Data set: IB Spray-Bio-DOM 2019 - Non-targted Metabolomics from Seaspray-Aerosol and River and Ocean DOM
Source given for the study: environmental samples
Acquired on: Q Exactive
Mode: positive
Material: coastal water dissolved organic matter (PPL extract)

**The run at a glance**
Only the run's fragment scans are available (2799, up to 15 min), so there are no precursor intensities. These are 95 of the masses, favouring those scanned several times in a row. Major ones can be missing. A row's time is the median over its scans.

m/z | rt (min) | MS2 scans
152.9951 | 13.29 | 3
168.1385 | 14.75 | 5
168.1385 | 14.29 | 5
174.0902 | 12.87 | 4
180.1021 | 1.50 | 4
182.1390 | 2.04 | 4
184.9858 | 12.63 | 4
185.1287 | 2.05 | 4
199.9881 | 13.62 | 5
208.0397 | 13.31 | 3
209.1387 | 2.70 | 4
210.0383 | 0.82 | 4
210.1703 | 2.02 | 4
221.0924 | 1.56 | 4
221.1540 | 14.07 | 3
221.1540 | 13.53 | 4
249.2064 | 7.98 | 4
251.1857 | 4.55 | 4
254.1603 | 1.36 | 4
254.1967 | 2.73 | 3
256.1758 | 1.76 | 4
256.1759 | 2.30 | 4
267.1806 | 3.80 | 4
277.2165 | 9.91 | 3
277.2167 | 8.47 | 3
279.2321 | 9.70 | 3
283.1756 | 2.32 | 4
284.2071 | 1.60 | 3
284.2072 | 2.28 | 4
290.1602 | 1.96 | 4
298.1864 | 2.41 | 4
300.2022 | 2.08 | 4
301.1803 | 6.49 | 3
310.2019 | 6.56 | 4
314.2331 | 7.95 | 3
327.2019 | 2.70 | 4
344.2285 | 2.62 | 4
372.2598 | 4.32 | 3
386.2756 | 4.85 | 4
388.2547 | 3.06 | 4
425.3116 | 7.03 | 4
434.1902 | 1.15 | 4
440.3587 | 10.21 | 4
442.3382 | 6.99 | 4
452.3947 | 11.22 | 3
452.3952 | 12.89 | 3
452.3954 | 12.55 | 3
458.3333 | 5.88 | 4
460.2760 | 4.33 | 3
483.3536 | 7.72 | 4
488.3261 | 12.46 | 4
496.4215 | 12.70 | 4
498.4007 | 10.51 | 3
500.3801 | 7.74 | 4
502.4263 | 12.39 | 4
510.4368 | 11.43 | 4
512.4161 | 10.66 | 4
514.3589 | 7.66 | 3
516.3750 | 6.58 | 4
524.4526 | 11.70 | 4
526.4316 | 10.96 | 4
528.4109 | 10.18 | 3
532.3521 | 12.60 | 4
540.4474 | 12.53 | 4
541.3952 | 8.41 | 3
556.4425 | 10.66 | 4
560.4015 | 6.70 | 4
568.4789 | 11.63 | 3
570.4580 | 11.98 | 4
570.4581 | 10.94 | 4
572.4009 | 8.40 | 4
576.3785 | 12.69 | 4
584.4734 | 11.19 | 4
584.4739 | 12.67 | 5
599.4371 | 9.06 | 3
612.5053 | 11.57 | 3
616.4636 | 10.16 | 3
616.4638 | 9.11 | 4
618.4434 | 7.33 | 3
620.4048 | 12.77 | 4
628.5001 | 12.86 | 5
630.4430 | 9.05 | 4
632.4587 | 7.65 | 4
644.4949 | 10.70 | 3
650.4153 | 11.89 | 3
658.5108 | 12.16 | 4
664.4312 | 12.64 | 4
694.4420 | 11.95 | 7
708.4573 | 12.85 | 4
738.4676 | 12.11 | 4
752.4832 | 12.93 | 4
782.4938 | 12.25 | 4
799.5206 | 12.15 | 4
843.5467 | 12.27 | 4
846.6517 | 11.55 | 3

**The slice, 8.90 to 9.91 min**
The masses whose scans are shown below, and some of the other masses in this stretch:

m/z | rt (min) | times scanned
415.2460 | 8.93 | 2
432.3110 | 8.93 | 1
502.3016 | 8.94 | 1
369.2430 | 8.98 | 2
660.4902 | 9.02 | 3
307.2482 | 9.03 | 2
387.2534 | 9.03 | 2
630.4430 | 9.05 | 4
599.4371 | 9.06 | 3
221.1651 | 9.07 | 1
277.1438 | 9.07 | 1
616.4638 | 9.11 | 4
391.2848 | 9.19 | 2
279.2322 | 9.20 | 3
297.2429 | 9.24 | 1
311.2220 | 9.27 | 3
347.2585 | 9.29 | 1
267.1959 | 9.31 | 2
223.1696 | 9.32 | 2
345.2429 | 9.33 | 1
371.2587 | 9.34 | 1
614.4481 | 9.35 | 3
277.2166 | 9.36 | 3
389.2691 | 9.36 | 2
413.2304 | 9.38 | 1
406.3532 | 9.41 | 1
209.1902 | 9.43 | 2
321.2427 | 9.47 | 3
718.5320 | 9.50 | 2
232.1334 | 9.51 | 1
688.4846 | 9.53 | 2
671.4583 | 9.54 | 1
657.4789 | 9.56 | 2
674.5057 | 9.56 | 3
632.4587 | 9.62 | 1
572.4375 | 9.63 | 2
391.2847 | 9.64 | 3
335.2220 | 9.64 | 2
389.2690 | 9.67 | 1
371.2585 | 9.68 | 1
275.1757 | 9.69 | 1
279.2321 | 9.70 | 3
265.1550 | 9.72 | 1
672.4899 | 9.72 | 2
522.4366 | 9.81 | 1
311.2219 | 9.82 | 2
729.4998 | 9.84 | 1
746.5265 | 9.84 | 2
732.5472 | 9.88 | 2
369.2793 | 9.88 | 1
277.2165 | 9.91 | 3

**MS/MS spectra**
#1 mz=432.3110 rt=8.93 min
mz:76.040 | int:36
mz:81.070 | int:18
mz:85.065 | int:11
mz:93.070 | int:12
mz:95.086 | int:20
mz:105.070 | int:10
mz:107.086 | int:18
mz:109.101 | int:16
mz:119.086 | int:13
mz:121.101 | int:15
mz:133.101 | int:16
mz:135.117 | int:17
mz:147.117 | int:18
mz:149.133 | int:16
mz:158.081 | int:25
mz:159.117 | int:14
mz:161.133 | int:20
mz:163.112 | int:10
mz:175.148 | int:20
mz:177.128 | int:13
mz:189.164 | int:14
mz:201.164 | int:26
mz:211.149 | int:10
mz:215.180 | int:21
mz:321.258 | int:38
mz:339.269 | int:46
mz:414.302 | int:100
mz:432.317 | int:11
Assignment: Putatively Glycoursodeoxycholic acid (C26H43NO5, [M+H-H2O]+): C1CC(C(C)CCC(=O)NCC(=O)O)C2(C)CCC3C(C(O)CC4CC(O)CCC43C)C12. (Lipids and lipid-like molecules / Steroids and steroid derivatives).
Fragment ions: 76.040 C2H6NO2+ | 81.070 C6H9+ | 93.070 C7H9+ | 95.086 C7H11+ | 105.070 C8H9+ | 107.086 C8H11+ | 109.101 C8H13+ | 119.086 C9H11+ | 121.101 C9H13+ | 135.117 C10H15+ | 147.117 C11H15+ | 149.133 C11H17+ | 158.081 C7H12NO3+ (*C(C)CCC(=O)NCC(=O)O) | 159.117 C12H15+ | 161.133 C12H17+ | 163.112 C11H15O+ | 175.148 C13H19+ | 177.128 C12H17O+ | 189.164 C14H21+ | 201.164 C15H21+ | 211.149 C16H19+ | 215.180 C16H23+ | 321.258 C24H33+ | 339.269 C24H35O+ | 414.302 C26H40NO3+ | 432.317 C26H42NO4+ precursor

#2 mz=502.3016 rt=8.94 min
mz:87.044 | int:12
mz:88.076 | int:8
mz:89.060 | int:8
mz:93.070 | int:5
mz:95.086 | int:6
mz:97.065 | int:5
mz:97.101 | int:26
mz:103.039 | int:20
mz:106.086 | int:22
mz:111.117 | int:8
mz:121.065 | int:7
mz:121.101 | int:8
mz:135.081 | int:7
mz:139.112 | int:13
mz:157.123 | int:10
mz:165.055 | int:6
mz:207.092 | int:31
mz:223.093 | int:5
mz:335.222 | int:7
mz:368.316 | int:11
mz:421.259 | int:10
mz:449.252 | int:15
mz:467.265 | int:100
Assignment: Ion formula C25H44NO9+; adduct and structure open.
Fragment ions: 87.044 C4H7O2+ | 89.060 C4H9O2+ | 93.070 C7H9+ | 95.086 C7H11+ | 97.065 C6H9O+ | 97.101 C7H13+ | 103.039 C4H7O3+ | 111.117 C8H15+ | 121.065 C8H9O+ | 121.101 C9H13+ | 135.081 C9H11O+ | 139.112 C9H15O+ | 157.123 C9H17O2+ | 165.055 C9H9O3+ | 335.222 C20H31O4+ | 368.316 C22H42NO3+ | 421.259 C24H37O6+ | 467.265 C25H39O8+

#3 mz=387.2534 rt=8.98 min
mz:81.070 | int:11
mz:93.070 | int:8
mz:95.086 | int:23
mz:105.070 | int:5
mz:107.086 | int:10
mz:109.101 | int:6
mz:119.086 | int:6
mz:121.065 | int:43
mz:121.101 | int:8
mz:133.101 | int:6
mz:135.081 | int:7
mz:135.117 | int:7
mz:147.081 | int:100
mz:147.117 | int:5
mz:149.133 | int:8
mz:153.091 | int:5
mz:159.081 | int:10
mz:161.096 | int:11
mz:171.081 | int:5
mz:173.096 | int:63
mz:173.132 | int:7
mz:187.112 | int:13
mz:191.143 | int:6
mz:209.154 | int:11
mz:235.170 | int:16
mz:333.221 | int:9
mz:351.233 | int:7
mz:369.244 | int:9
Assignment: Likely formula C24H34O4 ([M+H]+, ion C24H35O4+). Class: Steroids and steroid derivatives.
Chance of each structure for C24H34O4 [M+H]+: 7alpha-Hydroxy-3-oxochola-1,4-dien-24-oic Acid, CC(CCC(=O)O)C1CCC2C3C(O)CC4=CC(=O)C=CC4(C)C3CCC12C (0.18) | CC12C=CC(=O)C=C1CCC1C2CCC2(C)C(C(CO)CCC(=O)O)CCC12 (0.06) | other (0.76)
Fragment ions: 81.070 C6H9+ | 93.070 C7H9+ | 95.086 C7H11+ | 105.070 C8H9+ | 107.086 C8H11+ | 109.101 C8H13+ | 119.086 C9H11+ | 121.065 C8H9O+ | 121.101 C9H13+ | 135.081 C9H11O+ | 135.117 C10H15+ | 147.081 C10H11O+ | 147.117 C11H15+ | 149.133 C11H17+ | 153.091 C9H13O2+ | 159.081 C11H11O+ | 161.096 C11H13O+ | 171.081 C12H11O+ | 173.096 C12H13O+ | 173.132 C13H17+ | 187.112 C13H15O+ | 191.143 C13H19O+ | 209.154 C13H21O2+ | 235.170 C15H23O2+ | 333.221 C24H29O+ | 351.233 C24H31O2+

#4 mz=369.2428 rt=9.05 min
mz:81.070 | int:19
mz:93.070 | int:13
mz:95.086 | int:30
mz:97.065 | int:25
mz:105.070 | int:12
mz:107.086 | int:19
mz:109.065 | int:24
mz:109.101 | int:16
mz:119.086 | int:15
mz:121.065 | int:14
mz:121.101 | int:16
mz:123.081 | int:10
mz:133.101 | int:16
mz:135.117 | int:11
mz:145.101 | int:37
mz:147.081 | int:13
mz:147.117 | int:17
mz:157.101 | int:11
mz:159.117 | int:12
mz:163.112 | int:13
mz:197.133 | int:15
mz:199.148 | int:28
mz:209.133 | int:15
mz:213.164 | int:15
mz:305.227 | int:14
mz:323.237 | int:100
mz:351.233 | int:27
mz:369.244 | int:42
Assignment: Comes out with scan 3, and the two masses fit one molecule, C24H34O4, as [M+H]+ there and [M+H-H2O]+ here. The ion is then C24H33O3+.
Fragment ions: 81.070 C6H9+ | 93.070 C7H9+ | 95.086 C7H11+ | 97.065 C6H9O+ | 105.070 C8H9+ | 107.086 C8H11+ | 109.065 C7H9O+ | 109.101 C8H13+ | 119.086 C9H11+ | 121.065 C8H9O+ | 121.101 C9H13+ | 123.081 C8H11O+ | 135.117 C10H15+ | 145.101 C11H13+ | 147.081 C10H11O+ | 147.117 C11H15+ | 157.101 C12H13+ | 159.117 C12H15+ | 163.112 C11H15O+ | 197.133 C15H17+ | 199.148 C15H19+ | 209.133 C16H17+ | 213.164 C16H21+ | 305.227 C23H29+ | 323.237 C23H31O+ | 351.233 C24H31O2+ | 369.244 C24H33O3+ precursor

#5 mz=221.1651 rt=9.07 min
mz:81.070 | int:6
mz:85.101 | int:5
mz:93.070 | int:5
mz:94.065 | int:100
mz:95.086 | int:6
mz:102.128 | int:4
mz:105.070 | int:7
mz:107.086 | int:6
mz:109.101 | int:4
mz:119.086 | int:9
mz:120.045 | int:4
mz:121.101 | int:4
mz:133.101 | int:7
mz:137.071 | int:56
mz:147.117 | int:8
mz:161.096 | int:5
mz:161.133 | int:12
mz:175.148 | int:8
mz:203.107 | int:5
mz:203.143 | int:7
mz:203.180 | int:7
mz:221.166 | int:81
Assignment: Likely formula C13H20N2O ([M+H]+, ion C13H21N2O+). Class: Benzene and substituted derivatives.
Fragment ions: 81.070 C6H9+ | 85.101 C6H13+ | 93.070 C7H9+ | 94.065 C6H8N+ | 95.086 C7H11+ | 102.128 C6H16N+ | 105.070 C8H9+ | 107.086 C8H11+ | 109.101 C8H13+ | 119.086 C9H11+ | 120.045 C7H6NO+ | 121.101 C9H13+ | 137.071 C7H9N2O+ | 147.117 C11H15+ | 161.096 C11H13O+ | 161.133 C12H17+ | 221.166 C13H21N2O+ precursor

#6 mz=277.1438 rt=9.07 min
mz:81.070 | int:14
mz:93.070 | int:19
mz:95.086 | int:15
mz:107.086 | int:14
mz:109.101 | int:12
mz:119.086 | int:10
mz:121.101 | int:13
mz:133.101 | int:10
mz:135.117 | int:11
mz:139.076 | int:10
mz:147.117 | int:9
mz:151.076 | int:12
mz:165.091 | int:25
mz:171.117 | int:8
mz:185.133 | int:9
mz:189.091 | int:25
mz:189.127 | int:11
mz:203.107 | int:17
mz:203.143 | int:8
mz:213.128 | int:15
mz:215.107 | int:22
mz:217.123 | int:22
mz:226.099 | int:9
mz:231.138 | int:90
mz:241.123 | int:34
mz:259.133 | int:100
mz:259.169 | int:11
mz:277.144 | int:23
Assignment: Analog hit: a known compound | CC(C(=O)O)=C1CCC2(C)CCC(=O)C(C)C2C1=O | [M+H]+ | delta +12.0000 | +C. Ion C16H21O4+, neutral C16H20O4. The scaffold is a hypothesis.
Fragment ions: 81.070 C6H9+ | 93.070 C7H9+ | 95.086 C7H11+ | 107.086 C8H11+ | 119.086 C9H11+ | 121.101 C9H13+ | 135.117 C10H15+ | 147.117 C11H15+ | 151.076 C9H11O2+ | 171.117 C13H15+ | 185.133 C14H17+ | 189.091 C12H13O2+ | 189.127 C13H17O+ | 203.107 C13H15O2+ | 203.143 C14H19O+ | 213.128 C15H17O+ | 217.123 C14H17O2+ | 231.138 C15H19O2+ | 241.123 C16H17O2+ | 259.133 C16H19O3+ | 277.144 C16H21O4+ precursor

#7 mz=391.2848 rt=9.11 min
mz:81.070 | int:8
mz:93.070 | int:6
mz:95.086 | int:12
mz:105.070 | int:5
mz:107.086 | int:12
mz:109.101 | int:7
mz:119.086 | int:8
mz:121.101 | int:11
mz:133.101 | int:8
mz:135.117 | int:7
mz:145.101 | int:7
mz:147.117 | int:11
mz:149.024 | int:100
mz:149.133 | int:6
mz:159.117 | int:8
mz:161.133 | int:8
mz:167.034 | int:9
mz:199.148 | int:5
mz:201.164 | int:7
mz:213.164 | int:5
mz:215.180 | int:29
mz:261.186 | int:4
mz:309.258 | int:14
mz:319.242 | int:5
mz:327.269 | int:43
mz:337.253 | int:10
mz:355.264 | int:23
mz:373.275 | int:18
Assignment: Ion formula C24H39O4+; adduct and structure open. Class: Steroids and steroid derivatives.
Fragment ions: 81.070 C6H9+ | 93.070 C7H9+ | 95.086 C7H11+ | 105.070 C8H9+ | 107.086 C8H11+ | 109.101 C8H13+ | 119.086 C9H11+ | 121.101 C9H13+ | 135.117 C10H15+ | 145.101 C11H13+ | 147.117 C11H15+ | 149.024 C8H5O3+ | 149.133 C11H17+ | 159.117 C12H15+ | 161.133 C12H17+ | 167.034 C8H7O4+ | 199.148 C15H19+ | 201.164 C15H21+ | 213.164 C16H21+ | 215.180 C16H23+ | 261.186 C17H25O2+ | 309.258 C23H33+ | 319.242 C24H31+ | 327.269 C23H35O+ | 337.253 C24H33O+ | 355.264 C24H35O2+ | 373.275 C24H37O3+

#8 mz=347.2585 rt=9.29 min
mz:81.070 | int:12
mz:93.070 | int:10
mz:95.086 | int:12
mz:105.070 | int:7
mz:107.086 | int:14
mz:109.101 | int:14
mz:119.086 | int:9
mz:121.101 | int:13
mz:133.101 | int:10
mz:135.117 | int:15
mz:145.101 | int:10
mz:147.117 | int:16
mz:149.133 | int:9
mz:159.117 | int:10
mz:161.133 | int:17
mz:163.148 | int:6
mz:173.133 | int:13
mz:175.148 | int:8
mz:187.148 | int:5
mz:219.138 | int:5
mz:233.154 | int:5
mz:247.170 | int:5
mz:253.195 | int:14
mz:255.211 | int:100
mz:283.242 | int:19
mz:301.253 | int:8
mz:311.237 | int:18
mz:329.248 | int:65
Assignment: Ion formula C22H35O3+; adduct and structure open. Class: Steroids and steroid derivatives.
Chance of each structure: CC1C(=O)OC2CC3C4CCC5CC(O)CCC5(C)C4CCC3(C)C21 as [M+H]+ (0.13) | Dinordeoxycholic acid, CC(C(=O)O)C1CCC2C3CCC4CC(O)CCC4(C)C3CC(O)C12C as [M+H-H2O]+ (0.06) | Bis-nor-chenodeoxycholic-acid, CC(C(=O)O)C1CCC2C3C(O)CC4CC(O)CCC4(C)C3CCC12C as [M+H-H2O]+ (0.04) | other (0.77)
Fragment ions: 81.070 C6H9+ | 93.070 C7H9+ | 95.086 C7H11+ | 105.070 C8H9+ | 107.086 C8H11+ | 109.101 C8H13+ | 119.086 C9H11+ | 121.101 C9H13+ | 135.117 C10H15+ | 145.101 C11H13+ | 147.117 C11H15+ | 149.133 C11H17+ | 159.117 C12H15+ | 161.133 C12H17+ | 163.148 C12H19+ | 173.133 C13H17+ | 175.148 C13H19+ | 187.148 C14H19+ | 219.138 C14H19O2+ | 233.154 C15H21O2+ | 247.170 C16H23O2+ | 253.195 C19H25+ | 255.211 C19H27+ | 283.242 C21H31+ | 301.253 C21H33O+ | 311.237 C22H31O+ | 329.248 C22H33O2+

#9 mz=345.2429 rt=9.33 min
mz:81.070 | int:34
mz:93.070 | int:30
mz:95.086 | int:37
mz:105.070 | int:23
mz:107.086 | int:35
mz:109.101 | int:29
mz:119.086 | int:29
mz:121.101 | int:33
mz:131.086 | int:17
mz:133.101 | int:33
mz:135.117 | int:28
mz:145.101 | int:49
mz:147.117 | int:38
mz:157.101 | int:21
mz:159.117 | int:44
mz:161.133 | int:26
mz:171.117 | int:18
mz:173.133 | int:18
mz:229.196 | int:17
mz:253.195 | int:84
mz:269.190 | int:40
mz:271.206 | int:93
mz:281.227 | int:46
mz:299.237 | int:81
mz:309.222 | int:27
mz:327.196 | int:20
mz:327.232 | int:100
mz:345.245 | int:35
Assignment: Ion formula C22H33O3+; adduct and structure open.
Chance of each structure: Dinorhyocholic acid, CC(C(=O)O)C1CCC2C3C(O)C(O)C4CC(O)CCC4(C)C3CCC12C as [M+H-2H2O]+ (0.17) | CC1C(=O)OC2CC3C4CCC5CC6OC6CC5(C)C4CCC3(C)C21 as [M+H]+ (0.09) | CC1C(=O)OC2CC3C4CCC5CC(O)C(O)CC5(C)C4CCC3(C)C21 as [M+H-H2O]+ (0.07) | CC(C(=O)O)C1CCC2C3CC(=O)C45CC4CCC5(C)C3CCC12C as [M+H]+ (0.04) | CC1C(=O)OC2CC3C4CCC5CC(=O)CCC5(C)C4CCC3(C)C21 as [M+H]+ (0.04) | other (0.59)
Fragment ions: 81.070 C6H9+ | 93.070 C7H9+ | 95.086 C7H11+ | 105.070 C8H9+ | 107.086 C8H11+ | 109.101 C8H13+ | 119.086 C9H11+ | 121.101 C9H13+ | 131.086 C10H11+ | 135.117 C10H15+ | 145.101 C11H13+ | 147.117 C11H15+ | 157.101 C12H13+ | 159.117 C12H15+ | 161.133 C12H17+ | 171.117 C13H15+ | 173.133 C13H17+ | 229.196 C17H25+ | 253.195 C19H25+ | 269.190 C19H25O+ | 271.206 C19H27O+ | 281.227 C21H29+ | 299.237 C21H31O+ | 309.222 C22H29O+ | 327.232 C22H31O2+ | 345.245 C22H33O3+ precursor

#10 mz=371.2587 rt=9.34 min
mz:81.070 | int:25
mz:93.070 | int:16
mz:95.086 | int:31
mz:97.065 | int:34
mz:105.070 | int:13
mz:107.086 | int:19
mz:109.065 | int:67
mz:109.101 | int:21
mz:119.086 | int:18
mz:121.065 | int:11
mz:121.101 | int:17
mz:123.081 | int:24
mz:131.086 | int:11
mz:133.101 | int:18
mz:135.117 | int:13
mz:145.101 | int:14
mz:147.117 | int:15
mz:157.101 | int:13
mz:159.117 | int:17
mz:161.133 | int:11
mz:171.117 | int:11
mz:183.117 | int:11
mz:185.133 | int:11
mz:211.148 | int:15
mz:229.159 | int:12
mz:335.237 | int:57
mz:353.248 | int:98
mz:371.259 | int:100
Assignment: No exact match. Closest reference: Testololactone, CC12CCC3C(CC=C4CC(=O)CCC43C)C1CCC(=O)O2 ([M+H]+ 303.1955), shifted by +68.0626 (+C5H8). Likely C24H34O3, observed as [M+H]+. Treat the relationship as a lead only.
Fragment ions: 81.070 C6H9+ | 93.070 C7H9+ | 95.086 C7H11+ | 97.065 C6H9O+ | 105.070 C8H9+ | 107.086 C8H11+ | 109.065 C7H9O+ | 119.086 C9H11+ | 121.065 C8H9O+ | 121.101 C9H13+ | 123.081 C8H11O+ | 131.086 C10H11+ | 145.101 C11H13+ | 147.117 C11H15+ | 157.101 C12H13+ | 159.117 C12H15+ | 161.133 C12H17+ | 171.117 C13H15+ | 183.117 C14H15+ | 185.133 C14H17+ | 211.148 C16H19+ | 229.159 C16H21O+ | 335.237 C24H31O+ | 353.248 C24H33O2+ | 371.259 C24H35O3+ precursor

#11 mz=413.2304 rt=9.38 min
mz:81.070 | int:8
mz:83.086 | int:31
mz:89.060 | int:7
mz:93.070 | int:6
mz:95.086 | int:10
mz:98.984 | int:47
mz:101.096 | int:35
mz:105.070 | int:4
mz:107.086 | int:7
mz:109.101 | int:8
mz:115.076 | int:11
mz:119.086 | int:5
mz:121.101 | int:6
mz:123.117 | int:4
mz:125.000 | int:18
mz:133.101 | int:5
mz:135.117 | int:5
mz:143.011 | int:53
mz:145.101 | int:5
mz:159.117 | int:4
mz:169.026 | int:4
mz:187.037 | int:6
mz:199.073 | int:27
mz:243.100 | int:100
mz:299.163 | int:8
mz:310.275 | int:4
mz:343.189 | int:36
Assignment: Ion formula C23H34NaO5+; adduct and structure open. Another ion of the same compound would help confirm this.
Fragment ions: 81.070 C6H9+ | 83.086 C6H11+ | 93.070 C7H9+ | 95.086 C7H11+ | 101.096 C6H13O+ | 105.070 C8H9+ | 107.086 C8H11+ | 109.101 C8H13+ | 115.076 C6H11O2+ | 119.086 C9H11+ | 121.101 C9H13+ | 123.117 C9H15+ | 135.117 C10H15+ | 143.011 C7H4NaO2+ | 145.101 C11H13+ | 159.117 C12H15+ | 169.026 C9H6NaO2+ | 187.037 C9H8NaO3+ | 199.073 C11H12NaO2+ | 243.100 C13H16NaO3+ | 299.163 C17H24NaO3+ | 343.189 C19H28NaO4+

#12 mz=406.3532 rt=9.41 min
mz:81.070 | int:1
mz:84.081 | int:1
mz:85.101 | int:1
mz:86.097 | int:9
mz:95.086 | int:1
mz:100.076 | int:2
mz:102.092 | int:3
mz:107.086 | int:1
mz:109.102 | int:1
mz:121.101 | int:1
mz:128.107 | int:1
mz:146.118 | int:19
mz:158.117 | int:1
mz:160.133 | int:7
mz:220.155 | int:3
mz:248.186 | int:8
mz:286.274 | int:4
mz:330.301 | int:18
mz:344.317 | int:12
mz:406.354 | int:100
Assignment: Ion formula C22H48NO5+; adduct and structure open.
Fragment ions: 81.070 C6H9+ | 84.081 C5H10N+ | 85.101 C6H13+ | 86.097 C5H12N+ | 95.086 C7H11+ | 100.076 C5H10NO+ | 102.092 C5H12NO+ | 107.086 C8H11+ | 109.102 C8H13+ | 121.101 C9H13+ | 128.107 C7H14NO+ | 146.118 C7H16NO2+ | 158.117 C8H16NO2+ | 160.133 C8H18NO2+ | 220.155 C10H22NO4+ | 248.186 C12H26NO4+ | 286.274 C17H36NO2+ | 330.301 C19H40NO3+ | 344.317 C20H42NO3+ | 406.354 C22H48NO5+ precursor

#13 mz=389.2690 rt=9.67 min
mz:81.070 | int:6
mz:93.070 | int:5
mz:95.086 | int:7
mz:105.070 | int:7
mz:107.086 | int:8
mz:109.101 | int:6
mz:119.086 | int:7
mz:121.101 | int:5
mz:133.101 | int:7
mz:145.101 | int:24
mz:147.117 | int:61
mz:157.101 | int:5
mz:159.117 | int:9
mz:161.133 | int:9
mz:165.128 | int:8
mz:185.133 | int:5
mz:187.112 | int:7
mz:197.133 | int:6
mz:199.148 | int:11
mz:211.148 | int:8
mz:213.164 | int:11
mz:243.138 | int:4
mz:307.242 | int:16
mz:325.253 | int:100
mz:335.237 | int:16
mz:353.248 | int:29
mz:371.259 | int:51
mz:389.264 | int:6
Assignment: Ion formula C24H37O4+; adduct and structure open. Class: Steroids and steroid derivatives.
Fragment ions: 81.070 C6H9+ | 93.070 C7H9+ | 95.086 C7H11+ | 105.070 C8H9+ | 107.086 C8H11+ | 109.101 C8H13+ | 119.086 C9H11+ | 121.101 C9H13+ | 145.101 C11H13+ | 147.117 C11H15+ | 157.101 C12H13+ | 159.117 C12H15+ | 161.133 C12H17+ | 165.128 C11H17O+ | 185.133 C14H17+ | 187.112 C13H15O+ | 197.133 C15H17+ | 199.148 C15H19+ | 211.148 C16H19+ | 213.164 C16H21+ | 243.138 C16H19O2+ | 307.242 C23H31+ | 325.253 C23H33O+ | 335.237 C24H31O+ | 353.248 C24H33O2+ | 371.259 C24H35O3+

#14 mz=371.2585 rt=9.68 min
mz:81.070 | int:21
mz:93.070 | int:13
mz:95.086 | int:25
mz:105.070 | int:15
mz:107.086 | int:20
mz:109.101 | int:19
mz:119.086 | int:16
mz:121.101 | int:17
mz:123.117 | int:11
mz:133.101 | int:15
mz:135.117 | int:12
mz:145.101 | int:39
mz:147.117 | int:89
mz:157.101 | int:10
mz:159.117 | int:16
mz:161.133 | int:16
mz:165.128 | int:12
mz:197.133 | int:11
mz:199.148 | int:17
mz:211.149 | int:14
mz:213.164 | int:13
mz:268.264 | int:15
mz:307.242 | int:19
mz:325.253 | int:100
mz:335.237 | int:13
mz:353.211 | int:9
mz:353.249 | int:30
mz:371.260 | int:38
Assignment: Ion formula C24H35O3+; adduct and structure open. Class: Steroids and steroid derivatives.
Fragment ions: 81.070 C6H9+ | 93.070 C7H9+ | 95.086 C7H11+ | 105.070 C8H9+ | 107.086 C8H11+ | 109.101 C8H13+ | 119.086 C9H11+ | 121.101 C9H13+ | 123.117 C9H15+ | 135.117 C10H15+ | 145.101 C11H13+ | 147.117 C11H15+ | 157.101 C12H13+ | 159.117 C12H15+ | 161.133 C12H17+ | 165.128 C11H17O+ | 197.133 C15H17+ | 199.148 C15H19+ | 211.149 C16H19+ | 213.164 C16H21+ | 307.242 C23H31+ | 325.253 C23H33O+ | 335.237 C24H31O+ | 353.249 C24H33O2+ | 371.260 C24H35O3+ precursor

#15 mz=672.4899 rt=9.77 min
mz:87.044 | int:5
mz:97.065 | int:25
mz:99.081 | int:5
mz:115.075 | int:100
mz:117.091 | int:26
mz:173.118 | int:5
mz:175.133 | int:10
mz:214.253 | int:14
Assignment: Likely formula C33H66O12 ([M+NH4]+, ion C33H70NO12+).
Chance of each structure for C33H66O12 [M+NH4]+: CC(O)COC(C)COC(C)COC(C)COC(C)COC(C)COC(C)COC(C)COC(C)COC(C)COCC1CO1 (in silico) (0.10) | other (0.90)
Fragment ions: 87.044 C4H7O2+ | 97.065 C6H9O+ | 99.081 C6H11O+ | 115.075 C6H11O2+ | 117.091 C6H13O2+ | 173.118 C9H17O3+ | 175.133 C9H19O3+ | 214.253 C14H32N+

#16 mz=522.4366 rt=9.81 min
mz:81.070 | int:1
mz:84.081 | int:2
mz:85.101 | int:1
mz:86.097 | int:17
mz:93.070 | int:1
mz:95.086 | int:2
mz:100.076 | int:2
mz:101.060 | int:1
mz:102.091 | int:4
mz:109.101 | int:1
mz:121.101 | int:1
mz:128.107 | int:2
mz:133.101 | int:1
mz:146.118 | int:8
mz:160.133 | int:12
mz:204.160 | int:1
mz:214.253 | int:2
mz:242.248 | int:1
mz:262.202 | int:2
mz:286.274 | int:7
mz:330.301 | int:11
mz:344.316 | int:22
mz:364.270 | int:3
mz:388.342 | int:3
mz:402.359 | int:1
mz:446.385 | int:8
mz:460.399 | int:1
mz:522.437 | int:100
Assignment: The ion is best explained as C28H60NO7+.
Fragment ions: 81.070 C6H9+ | 84.081 C5H10N+ | 85.101 C6H13+ | 86.097 C5H12N+ | 93.070 C7H9+ | 95.086 C7H11+ | 100.076 C5H10NO+ | 101.060 C5H9O2+ | 102.091 C5H12NO+ | 109.101 C8H13+ | 121.101 C9H13+ | 128.107 C7H14NO+ | 146.118 C7H16NO2+ | 160.133 C8H18NO2+ | 204.160 C10H22NO3+ | 214.253 C14H32N+ | 242.248 C15H32NO+ | 262.202 C13H28NO4+ | 286.274 C17H36NO2+ | 330.301 C19H40NO3+ | 344.316 C20H42NO3+ | 364.270 C18H38NO6+ | 388.342 C22H46NO4+ | 402.359 C23H48NO4+ | 446.385 C25H52NO5+ | 460.399 C26H54NO5+ | 522.437 C28H60NO7+ precursor

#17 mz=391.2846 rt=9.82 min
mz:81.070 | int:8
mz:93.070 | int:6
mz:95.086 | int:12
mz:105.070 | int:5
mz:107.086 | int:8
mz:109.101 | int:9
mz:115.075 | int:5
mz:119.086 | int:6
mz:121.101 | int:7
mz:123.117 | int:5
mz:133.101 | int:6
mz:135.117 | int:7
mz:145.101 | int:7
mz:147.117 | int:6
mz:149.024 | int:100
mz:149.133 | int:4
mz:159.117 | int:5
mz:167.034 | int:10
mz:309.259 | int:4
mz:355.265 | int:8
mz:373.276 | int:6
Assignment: Ion formula C24H39O4+; adduct and structure open.
Fragment ions: 81.070 C6H9+ | 93.070 C7H9+ | 95.086 C7H11+ | 105.070 C8H9+ | 107.086 C8H11+ | 109.101 C8H13+ | 115.075 C6H11O2+ | 119.086 C9H11+ | 121.101 C9H13+ | 123.117 C9H15+ | 135.117 C10H15+ | 145.101 C11H13+ | 147.117 C11H15+ | 149.024 C8H5O3+ | 149.133 C11H17+ | 159.117 C12H15+ | 167.034 C8H7O4+ | 309.259 C23H33+

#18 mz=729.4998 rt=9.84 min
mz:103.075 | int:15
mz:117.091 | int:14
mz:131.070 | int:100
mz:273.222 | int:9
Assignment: Ion formula C36H73O14+; adduct and structure open. Class: Organooxygen compounds.
Fragment ions: 103.075 C5H11O2+ | 117.091 C6H13O2+ | 131.070 C6H11O3+ | 273.222 C19H29O+

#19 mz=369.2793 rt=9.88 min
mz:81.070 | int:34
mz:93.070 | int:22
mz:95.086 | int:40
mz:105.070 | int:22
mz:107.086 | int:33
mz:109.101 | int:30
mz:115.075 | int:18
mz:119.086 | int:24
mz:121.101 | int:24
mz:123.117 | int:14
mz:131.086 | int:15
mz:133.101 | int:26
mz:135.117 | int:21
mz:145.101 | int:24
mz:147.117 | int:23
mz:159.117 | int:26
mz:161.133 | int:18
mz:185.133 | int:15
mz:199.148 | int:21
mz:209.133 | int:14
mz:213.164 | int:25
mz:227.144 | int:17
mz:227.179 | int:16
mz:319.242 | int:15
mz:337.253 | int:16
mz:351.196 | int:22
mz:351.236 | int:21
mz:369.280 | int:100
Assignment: Ion formula C25H37O2+; adduct and structure open. Class: Prenol lipids.
Fragment ions: 81.070 C6H9+ | 93.070 C7H9+ | 95.086 C7H11+ | 105.070 C8H9+ | 107.086 C8H11+ | 109.101 C8H13+ | 115.075 C6H11O2+ | 119.086 C9H11+ | 121.101 C9H13+ | 123.117 C9H15+ | 131.086 C10H11+ | 135.117 C10H15+ | 145.101 C11H13+ | 147.117 C11H15+ | 159.117 C12H15+ | 161.133 C12H17+ | 185.133 C14H17+ | 199.148 C15H19+ | 209.133 C16H17+ | 213.164 C16H21+ | 227.144 C16H19O+ | 227.179 C17H23+ | 319.242 C24H31+ | 337.253 C24H33O+ | 369.280 C25H37O2+ precursor

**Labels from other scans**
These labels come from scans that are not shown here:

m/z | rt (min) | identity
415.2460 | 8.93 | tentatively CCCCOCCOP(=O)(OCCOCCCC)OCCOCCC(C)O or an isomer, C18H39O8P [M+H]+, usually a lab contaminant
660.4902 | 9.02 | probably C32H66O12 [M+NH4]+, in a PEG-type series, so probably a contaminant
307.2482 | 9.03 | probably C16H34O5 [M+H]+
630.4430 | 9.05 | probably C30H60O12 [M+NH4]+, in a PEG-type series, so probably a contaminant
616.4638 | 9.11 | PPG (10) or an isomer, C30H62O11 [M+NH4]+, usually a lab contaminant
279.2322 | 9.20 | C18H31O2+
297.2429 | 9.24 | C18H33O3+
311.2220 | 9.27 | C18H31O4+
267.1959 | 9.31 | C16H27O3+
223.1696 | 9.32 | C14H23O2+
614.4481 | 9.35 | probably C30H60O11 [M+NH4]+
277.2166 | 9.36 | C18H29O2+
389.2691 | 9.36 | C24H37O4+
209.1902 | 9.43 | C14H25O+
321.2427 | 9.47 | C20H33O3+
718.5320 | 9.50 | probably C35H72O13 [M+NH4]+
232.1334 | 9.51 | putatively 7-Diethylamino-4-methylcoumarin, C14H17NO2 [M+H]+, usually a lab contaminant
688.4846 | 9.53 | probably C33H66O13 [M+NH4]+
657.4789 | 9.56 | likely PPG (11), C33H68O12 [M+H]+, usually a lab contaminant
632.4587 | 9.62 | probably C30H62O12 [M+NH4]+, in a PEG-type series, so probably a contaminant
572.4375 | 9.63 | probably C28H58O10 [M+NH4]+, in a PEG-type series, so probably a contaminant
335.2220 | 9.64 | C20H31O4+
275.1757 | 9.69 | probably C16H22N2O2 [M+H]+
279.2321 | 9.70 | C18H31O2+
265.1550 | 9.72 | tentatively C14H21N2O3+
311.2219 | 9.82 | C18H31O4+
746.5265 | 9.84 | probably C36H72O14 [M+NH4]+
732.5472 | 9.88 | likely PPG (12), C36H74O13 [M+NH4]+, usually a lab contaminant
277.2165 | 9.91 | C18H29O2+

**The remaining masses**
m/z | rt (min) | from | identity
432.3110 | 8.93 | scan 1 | putatively Glycoursodeoxycholic acid, C26H43NO5 [M+H-H2O]+
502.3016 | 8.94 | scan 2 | C25H44NO9+
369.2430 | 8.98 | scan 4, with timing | probably [M+H-H2O]+ of the molecule that gives 387.2534 (C24H34O4)
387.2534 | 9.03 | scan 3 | probably C24H34O4 [M+H]+
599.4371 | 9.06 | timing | probably [M+H]+ of the molecule that gives 616.4638 (PPG (10) or an isomer), usually a lab contaminant
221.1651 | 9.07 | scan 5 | probably C13H20N2O [M+H]+
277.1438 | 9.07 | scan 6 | probably C16H20O4 [M+H]+
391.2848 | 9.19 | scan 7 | C24H39O4+
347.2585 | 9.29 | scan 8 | C22H35O3+
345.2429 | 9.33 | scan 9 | C22H33O3+
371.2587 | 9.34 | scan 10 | probably C24H34O3 [M+H]+
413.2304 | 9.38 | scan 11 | probably C23H34NaO5+
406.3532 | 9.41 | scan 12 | C22H48NO5+
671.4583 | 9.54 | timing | probably [M+H]+ of the molecule that gives 688.4846 (C33H66O13)
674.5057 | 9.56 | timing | probably [M+NH4]+ of the molecule that gives 657.4789 (likely PPG (11)), usually a lab contaminant
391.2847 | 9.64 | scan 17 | C24H39O4+
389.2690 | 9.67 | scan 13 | C24H37O4+
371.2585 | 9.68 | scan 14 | C24H35O3+
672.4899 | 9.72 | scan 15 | probably C33H66O12 [M+NH4]+
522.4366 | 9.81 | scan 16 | C28H60NO7+
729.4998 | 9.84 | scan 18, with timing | probably [M+H]+ of the molecule that gives 746.5265 (C36H72O14)
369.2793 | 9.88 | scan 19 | C25H37O2+

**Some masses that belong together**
- At 9.03 min, 2 masses probably come from one molecule, C24H34O4: 387.2534 [M+H]+ and 369.2430 [M+H-H2O]+.
- At 9.11 min, 2 masses probably come from one molecule, PPG (10) or an isomer (C30H62O11), usually a lab contaminant: 616.4638 [M+NH4]+ and 599.4371 [M+H]+.
- At 9.53 min, 2 masses probably come from one molecule, C33H66O13: 688.4846 [M+NH4]+ and 671.4583 [M+H]+.
- At 9.56 min, 2 masses probably come from one molecule, likely PPG (11) (C33H68O12), usually a lab contaminant: 657.4789 [M+H]+ and 674.5057 [M+NH4]+.
- At 9.84 min, 2 masses probably come from one molecule, C36H72O14: 746.5265 [M+NH4]+ and 729.4998 [M+H]+.